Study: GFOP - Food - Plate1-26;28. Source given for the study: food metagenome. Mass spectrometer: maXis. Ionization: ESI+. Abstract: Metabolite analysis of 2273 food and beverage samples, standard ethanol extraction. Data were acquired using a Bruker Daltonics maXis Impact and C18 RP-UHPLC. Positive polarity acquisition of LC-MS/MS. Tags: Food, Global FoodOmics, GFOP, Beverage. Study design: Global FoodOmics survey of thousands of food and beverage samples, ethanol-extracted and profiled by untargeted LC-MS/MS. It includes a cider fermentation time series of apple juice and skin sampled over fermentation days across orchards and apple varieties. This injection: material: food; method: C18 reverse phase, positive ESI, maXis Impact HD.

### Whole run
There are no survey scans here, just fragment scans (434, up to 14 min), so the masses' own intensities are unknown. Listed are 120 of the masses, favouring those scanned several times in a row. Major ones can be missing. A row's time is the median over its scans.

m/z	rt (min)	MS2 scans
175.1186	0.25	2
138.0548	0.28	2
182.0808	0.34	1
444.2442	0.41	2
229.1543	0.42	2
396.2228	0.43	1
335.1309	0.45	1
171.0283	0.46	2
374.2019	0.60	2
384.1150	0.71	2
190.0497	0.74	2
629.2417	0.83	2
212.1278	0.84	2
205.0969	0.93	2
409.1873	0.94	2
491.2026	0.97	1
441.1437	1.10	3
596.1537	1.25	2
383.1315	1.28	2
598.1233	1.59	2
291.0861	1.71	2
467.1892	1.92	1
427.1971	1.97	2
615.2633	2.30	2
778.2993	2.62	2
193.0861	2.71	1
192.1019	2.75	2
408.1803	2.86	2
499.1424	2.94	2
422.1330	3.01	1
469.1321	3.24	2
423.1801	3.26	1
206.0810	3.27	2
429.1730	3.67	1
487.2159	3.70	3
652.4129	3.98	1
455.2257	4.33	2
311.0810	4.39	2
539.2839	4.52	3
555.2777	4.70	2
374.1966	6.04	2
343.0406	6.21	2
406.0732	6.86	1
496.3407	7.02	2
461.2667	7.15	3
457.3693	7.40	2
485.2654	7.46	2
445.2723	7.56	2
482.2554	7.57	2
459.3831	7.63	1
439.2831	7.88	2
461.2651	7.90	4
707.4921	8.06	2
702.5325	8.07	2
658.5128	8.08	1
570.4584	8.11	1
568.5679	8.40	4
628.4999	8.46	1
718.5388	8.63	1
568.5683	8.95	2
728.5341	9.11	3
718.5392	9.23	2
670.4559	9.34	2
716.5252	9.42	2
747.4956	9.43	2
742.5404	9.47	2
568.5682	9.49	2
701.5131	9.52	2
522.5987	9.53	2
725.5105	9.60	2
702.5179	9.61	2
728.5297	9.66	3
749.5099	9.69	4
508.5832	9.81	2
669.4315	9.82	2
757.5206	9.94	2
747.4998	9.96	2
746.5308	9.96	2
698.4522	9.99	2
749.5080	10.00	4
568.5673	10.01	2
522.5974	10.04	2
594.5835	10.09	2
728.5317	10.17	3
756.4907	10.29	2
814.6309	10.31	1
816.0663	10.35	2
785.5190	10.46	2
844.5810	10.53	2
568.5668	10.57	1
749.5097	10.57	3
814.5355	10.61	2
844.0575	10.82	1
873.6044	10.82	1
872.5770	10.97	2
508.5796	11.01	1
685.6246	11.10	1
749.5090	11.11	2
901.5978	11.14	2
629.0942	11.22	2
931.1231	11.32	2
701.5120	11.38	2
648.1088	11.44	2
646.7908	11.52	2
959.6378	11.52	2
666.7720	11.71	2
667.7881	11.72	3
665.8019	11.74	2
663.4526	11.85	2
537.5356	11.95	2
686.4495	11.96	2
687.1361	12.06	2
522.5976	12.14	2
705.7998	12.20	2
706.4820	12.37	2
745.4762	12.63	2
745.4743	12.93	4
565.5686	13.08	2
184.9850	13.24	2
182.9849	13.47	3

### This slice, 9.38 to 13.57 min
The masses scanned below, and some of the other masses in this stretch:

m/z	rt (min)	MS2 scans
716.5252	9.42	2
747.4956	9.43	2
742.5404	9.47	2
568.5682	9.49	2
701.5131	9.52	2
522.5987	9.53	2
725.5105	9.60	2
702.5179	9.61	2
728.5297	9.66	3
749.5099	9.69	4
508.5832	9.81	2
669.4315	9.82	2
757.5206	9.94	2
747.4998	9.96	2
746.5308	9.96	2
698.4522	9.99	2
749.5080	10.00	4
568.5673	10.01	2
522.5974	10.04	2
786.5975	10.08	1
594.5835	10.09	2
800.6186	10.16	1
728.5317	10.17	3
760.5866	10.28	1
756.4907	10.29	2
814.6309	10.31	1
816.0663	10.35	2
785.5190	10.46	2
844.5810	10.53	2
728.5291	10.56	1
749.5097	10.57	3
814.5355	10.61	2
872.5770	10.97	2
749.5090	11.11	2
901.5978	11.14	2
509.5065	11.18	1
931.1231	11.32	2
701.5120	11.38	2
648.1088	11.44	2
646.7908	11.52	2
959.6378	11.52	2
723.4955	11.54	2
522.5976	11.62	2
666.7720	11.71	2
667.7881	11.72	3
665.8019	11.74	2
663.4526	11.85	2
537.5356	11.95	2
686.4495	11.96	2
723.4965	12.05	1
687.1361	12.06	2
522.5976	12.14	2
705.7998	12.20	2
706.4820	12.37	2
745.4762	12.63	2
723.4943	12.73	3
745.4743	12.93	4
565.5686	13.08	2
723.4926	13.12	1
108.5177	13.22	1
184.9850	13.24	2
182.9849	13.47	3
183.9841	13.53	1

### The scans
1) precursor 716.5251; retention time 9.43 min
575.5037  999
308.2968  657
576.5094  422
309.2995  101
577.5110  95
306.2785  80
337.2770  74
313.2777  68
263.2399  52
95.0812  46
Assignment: phosphatidylethanolamine; PE 34:2; C39H74NO8P; [M+H]+.
Fragment ions:
306.2785 C20H36NO+
308.2968 C20H38NO+
575.5037 C37H67O4+

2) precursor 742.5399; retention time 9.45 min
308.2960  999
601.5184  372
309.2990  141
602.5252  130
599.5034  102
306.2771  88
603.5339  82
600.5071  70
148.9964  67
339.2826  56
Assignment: PE 36:3, C41H76NO8P, [M+H]+; phosphatidylethanolamine by its class-specific fragments. Sum composition; the individual chains are not resolved.
Fragment ions:
306.2771 C20H36NO+
308.2960 C20H38NO+
599.5034 C39H67O4+
601.5184 C39H69O4+
602.5252 C35H73NO4P+
603.5339 C39H71O4+

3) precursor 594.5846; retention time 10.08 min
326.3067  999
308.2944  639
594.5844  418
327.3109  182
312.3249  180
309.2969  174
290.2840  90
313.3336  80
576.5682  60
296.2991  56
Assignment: Formula candidates: C38H76NO3+, score 0.58. If right, neutral C38H75NO3, [M+H]+. If C38H76NO3+: assigned product ions: 576.5682 C38H74NO2+, 326.3067 C20H40NO2+, 312.3249 C20H42NO+, 308.2944 C20H38NO+, 290.2840 C20H36N+. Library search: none.

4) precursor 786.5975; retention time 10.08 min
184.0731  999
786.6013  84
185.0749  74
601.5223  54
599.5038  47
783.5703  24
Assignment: PC 36:2, C44H84NO8P, [M+H]+; phosphatidylcholine by its class-specific fragments. Sum composition; the individual chains are not resolved.
Fragment ions:
184.0731 C5H15NO4P+
786.6013 precursor

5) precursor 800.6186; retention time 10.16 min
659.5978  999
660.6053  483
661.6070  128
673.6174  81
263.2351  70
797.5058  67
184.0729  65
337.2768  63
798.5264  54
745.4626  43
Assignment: Ion formula C45H87NO8P+; adduct and structure open. Estimated probability 1.00. Likely class: Glycerophospholipids.
Fragment ions:
184.0729 C5H15NO4P+
659.5978 C43H79O4+
660.6053 C39H83NO4P+
673.6174 C44H81O4+

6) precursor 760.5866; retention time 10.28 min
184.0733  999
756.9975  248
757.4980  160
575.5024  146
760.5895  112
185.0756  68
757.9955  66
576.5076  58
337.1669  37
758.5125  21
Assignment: [M+H]+ of PC 34:1, C42H82NO8P (rule-based lipid annotation).
Fragment ions:
184.0733 C5H15NO4P+
575.5024 C37H67O4+
760.5895 precursor

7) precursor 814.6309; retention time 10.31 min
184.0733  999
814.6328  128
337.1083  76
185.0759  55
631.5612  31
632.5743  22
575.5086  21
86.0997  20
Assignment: PC 38:2, C46H88NO8P, [M+H]+; phosphatidylcholine by its class-specific fragments. Sum composition; the individual chains are not resolved.
Fragment ions:
184.0733 C5H15NO4P+
814.6328 precursor

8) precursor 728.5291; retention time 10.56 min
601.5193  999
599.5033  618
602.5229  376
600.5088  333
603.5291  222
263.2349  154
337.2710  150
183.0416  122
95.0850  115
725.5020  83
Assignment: Small ions: 95.0850 C7H11+. No confident formula. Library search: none.

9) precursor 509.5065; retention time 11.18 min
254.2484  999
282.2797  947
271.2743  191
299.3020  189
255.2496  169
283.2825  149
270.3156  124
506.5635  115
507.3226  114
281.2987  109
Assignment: C32H65N2O2+; most likely C32H64N2O2 as [M+H]+. No structure assigned. Estimated probability 0.93. Likely class: Fatty Acyls.
Candidates for C32H64N2O2 [M+H]+, with the chance of each:
N-[2-(tetradecanoylamino)ethyl]hexadecanamide, CCCCCCCCCCCCCCCC(=O)NCCNC(=O)CCCCCCCCCCCCC (0.50)
something else (0.50)
Fragment ions:
254.2484 C16H32NO+
270.3156 C18H40N+
271.2743 C16H35N2O+
282.2797 C18H36NO+

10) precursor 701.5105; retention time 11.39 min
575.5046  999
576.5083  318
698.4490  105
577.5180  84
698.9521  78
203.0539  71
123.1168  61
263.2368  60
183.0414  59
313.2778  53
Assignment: [M+H]+ of C39H73O8P; a weak lead is 1-palmitoyl-2-linoleoyl-glycero-3-phosphoethanol, CCCCCC=CCC=CCCCCCCCC(=O)OC(COC(=O)CCCCCCCCCCCCCCC)COP(=O)(O)OCC or something close to it. Estimated probability 0.54.
Fragment ions:
123.1168 C9H15+
183.0414 C5H12O5P+
263.2368 C18H31O+
575.5046 C37H67O4+
577.5180 C37H69O4+

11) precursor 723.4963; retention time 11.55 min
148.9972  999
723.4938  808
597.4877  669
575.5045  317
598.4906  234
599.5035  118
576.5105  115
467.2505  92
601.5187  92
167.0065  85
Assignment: [M+Na]+ of C39H73O8P; a weak lead is CCCCCC=CCC=CCCCCCCCC(=O)OCC(COP(=O)(O)OCC)OC(=O)CCCCCCCCCCCCCCC or something close to it. Estimated probability 0.53. Likely class: Glycerophospholipids.
Fragment ions:
148.9972 C2H7NaO4P+
467.2505 C23H41NaO6P+
599.5035 C37H68NaO4+
601.5187 C37H70NaO4+
723.4938 precursor

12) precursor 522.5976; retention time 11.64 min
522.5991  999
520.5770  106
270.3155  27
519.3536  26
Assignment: Ion formula C36H76N+; adduct and structure open. A better scan would help confirm this.

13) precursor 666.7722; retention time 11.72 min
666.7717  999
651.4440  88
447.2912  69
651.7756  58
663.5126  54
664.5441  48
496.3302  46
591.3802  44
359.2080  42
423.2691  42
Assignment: Reads as inorganic or metal-containing ion. A better scan would help confirm this. Estimated probability 0.75.

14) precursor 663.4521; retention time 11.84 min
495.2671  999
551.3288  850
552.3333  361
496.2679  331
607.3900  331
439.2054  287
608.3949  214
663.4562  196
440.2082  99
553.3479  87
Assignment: Tris(2,4-di-tert-butylphenyl)phosphate, C42H63O4P, [M+H]+, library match (level 2). SMILES CC(C)(C)c1ccc(OP(=O)(Oc2ccc(C(C)(C)C)cc2C(C)(C)C)Oc2ccc(C(C)(C)C)cc2C(C)(C)C)c(C(C)(C)C)c1.
Fragment ions:
439.2054 C26H32O4P+
495.2671 C30H40O4P+
551.3288 C34H48O4P+
607.3900 C38H56O4P+
608.3949 C38H57O4P+•
663.4562 precursor

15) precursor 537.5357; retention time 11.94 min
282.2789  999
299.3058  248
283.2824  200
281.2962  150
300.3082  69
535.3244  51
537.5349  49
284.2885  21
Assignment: [M+H]+ of C34H68N2O2; a weak lead is N-[2-(hexadecanoylamino)ethyl]hexadecanamide, CCCCCCCCCCCCCCCC(=O)NCCNC(=O)CCCCCCCCCCCCCCC or something close to it. Estimated probability 0.68. Likely class: Fatty Acyls.
Fragment ions:
281.2962 C18H37N2+
282.2789 C18H36NO+
299.3058 C18H39N2O+
537.5349 precursor

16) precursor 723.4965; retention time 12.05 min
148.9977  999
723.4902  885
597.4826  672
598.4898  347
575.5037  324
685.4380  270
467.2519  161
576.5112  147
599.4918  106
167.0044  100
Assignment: [M+Na]+ of C39H73O8P; a weak lead is CCCCCC=CCC=CCCCCCCCC(=O)OCC(COP(=O)(O)OCC)OC(=O)CCCCCCCCCCCCCCC or something close to it. Estimated probability 0.53.
Fragment ions:
148.9977 C2H7NaO4P+
467.2519 C23H41NaO6P+
598.4898 C37H67NaO4+•
723.4902 precursor

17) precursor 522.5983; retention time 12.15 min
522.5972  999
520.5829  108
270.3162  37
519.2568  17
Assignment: Ion formula C36H76N+; adduct and structure open.

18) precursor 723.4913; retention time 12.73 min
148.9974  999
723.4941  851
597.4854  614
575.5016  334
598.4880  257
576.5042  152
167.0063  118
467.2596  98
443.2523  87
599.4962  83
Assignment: [M+Na]+ of C39H73O8P; a weak lead is CCCCCC=CCC=CCCCCCCCC(=O)OCC(COP(=O)(O)OCC)OC(=O)CCCCCCCCCCCCCCC or something close to it. Estimated probability 0.53. Likely class: Glycerophospholipids.
Fragment ions:
148.9974 C2H7NaO4P+
443.2523 C21H41NaO6P+
723.4941 precursor

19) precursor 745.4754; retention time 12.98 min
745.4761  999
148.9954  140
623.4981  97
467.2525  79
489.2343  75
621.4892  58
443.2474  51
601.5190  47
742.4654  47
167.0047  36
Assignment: Tentative composition C41H71NaO8P+. Estimated probability 0.64.
Fragment ions:
467.2525 C23H41NaO6P+
621.4892 C39H66NaO4+
623.4981 C39H68NaO4+
745.4761 precursor

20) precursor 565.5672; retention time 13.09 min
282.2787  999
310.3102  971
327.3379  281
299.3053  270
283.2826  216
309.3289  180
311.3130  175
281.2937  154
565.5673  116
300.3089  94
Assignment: [M+H]+ of C36H72N2O2; a weak lead is N-[2-(hexadecanoylamino)ethyl]octadecanamide, CCCCCCCCCCCCCCCCCC(=O)NCCNC(=O)CCCCCCCCCCCCCCC or something close to it. Estimated probability 0.64. Likely class: Fatty Acyls.
Fragment ions:
281.2937 C18H37N2+
282.2787 C18H36NO+
299.3053 C18H39N2O+
310.3102 C20H40NO+
327.3379 C20H43N2O+
565.5673 precursor

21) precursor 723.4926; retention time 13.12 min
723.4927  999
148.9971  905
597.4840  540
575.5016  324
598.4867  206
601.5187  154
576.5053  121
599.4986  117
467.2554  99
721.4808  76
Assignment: [M+Na]+ of C39H73O8P; a weak lead is CCCCCC=CCC=CCCCCCCCC(=O)OCC(COP(=O)(O)OCC)OC(=O)CCCCCCCCCCCCCCC or something close to it. Estimated probability 0.53. Likely class: Glycerophospholipids.
Fragment ions:
148.9971 C2H7NaO4P+
467.2554 C23H41NaO6P+
599.4986 C37H68NaO4+
601.5187 C37H70NaO4+
723.4927 precursor

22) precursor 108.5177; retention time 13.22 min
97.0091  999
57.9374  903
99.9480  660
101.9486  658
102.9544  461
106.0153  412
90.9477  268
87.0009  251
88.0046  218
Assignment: Reads as inorganic or metal-containing ion. A better scan would help confirm this. Estimated probability 0.76.

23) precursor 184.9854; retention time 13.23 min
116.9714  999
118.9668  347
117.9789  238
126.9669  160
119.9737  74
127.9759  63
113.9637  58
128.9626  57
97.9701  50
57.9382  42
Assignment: Reads as inorganic or metal-containing ion. Estimated probability 0.80.

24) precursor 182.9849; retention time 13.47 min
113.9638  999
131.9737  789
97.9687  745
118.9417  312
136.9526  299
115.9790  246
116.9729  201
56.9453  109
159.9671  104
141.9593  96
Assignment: Reads as inorganic or metal-containing ion. Estimated probability 0.80.

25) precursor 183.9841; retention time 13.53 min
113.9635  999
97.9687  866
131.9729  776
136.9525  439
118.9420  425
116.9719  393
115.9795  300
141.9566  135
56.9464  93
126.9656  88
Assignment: Reads as inorganic or metal-containing ion. Estimated probability 0.80.

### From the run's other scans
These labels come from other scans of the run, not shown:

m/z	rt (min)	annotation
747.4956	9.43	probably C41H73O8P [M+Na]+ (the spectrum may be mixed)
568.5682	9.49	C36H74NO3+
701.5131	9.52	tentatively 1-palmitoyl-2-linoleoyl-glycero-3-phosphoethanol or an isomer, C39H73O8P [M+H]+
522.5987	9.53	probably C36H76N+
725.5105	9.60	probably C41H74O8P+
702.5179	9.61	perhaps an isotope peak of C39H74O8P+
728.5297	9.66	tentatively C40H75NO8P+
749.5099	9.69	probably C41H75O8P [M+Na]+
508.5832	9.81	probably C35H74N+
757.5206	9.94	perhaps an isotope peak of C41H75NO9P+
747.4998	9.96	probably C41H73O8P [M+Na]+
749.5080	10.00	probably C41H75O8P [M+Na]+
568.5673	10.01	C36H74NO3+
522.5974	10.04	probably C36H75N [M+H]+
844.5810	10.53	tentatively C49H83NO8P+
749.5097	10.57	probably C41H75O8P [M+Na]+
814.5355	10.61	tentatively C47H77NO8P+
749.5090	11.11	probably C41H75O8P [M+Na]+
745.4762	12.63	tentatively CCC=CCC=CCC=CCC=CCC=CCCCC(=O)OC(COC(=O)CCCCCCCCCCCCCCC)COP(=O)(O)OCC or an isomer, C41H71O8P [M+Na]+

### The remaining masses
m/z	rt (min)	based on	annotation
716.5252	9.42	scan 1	PE 34:2, C39H74NO8P [M+H]+
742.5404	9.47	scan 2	PE 36:3, C41H76NO8P [M+H]+
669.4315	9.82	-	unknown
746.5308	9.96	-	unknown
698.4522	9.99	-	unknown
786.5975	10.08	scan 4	PC 36:2, C44H84NO8P [M+H]+
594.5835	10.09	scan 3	unknown
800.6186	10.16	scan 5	C45H87NO8P+
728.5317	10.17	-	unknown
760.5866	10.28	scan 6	PC 34:1, C42H82NO8P [M+H]+
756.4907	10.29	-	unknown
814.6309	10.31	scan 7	PC 38:2, C46H88NO8P [M+H]+
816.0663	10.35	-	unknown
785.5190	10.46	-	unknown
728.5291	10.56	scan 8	unknown
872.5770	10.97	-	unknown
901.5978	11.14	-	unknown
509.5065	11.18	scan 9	probably C32H64N2O2 [M+H]+
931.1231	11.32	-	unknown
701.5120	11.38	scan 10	tentatively 1-palmitoyl-2-linoleoyl-glycero-3-phosphoethanol or an isomer, C39H73O8P [M+H]+
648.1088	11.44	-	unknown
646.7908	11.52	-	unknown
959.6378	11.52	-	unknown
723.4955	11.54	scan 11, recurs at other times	tentatively CCCCCC=CCC=CCCCCCCCC(=O)OCC(COP(=O)(O)OCC)OC(=O)CCCCCCCCCCCCCCC or an isomer, C39H73O8P [M+Na]+ (perhaps background, or a peak's tail)
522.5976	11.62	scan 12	probably C36H76N+
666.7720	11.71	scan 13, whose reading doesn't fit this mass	unknown
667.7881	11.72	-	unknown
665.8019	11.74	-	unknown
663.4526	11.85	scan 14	putatively Tris(2,4-di-tert-butylphenyl)phosphate, C42H63O4P [M+H]+, usually a lab contaminant
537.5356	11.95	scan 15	tentatively N-[2-(hexadecanoylamino)ethyl]hexadecanamide or an isomer, C34H68N2O2 [M+H]+, usually a lab contaminant
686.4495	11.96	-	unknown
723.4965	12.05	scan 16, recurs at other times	tentatively CCCCCC=CCC=CCCCCCCCC(=O)OCC(COP(=O)(O)OCC)OC(=O)CCCCCCCCCCCCCCC or an isomer, C39H73O8P [M+Na]+ (perhaps background, or a peak's tail)
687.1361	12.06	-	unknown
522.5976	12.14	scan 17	probably C36H76N+
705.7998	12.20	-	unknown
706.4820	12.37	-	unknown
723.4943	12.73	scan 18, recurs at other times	tentatively CCCCCC=CCC=CCCCCCCCC(=O)OCC(COP(=O)(O)OCC)OC(=O)CCCCCCCCCCCCCCC or an isomer, C39H73O8P [M+Na]+ (perhaps background, or a peak's tail)
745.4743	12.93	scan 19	tentatively C41H71NaO8P+
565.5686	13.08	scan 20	tentatively N-[2-(hexadecanoylamino)ethyl]octadecanamide or an isomer, C36H72N2O2 [M+H]+, usually a lab contaminant
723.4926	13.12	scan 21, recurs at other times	tentatively CCCCCC=CCC=CCCCCCCCC(=O)OCC(COP(=O)(O)OCC)OC(=O)CCCCCCCCCCCCCCC or an isomer, C39H73O8P [M+Na]+ (perhaps background, or a peak's tail)
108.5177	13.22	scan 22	probably an inorganic or metal-containing ion
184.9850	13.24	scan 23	probably an inorganic or metal-containing ion
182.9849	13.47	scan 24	probably an inorganic or metal-containing ion
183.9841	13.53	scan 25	probably an inorganic or metal-containing ion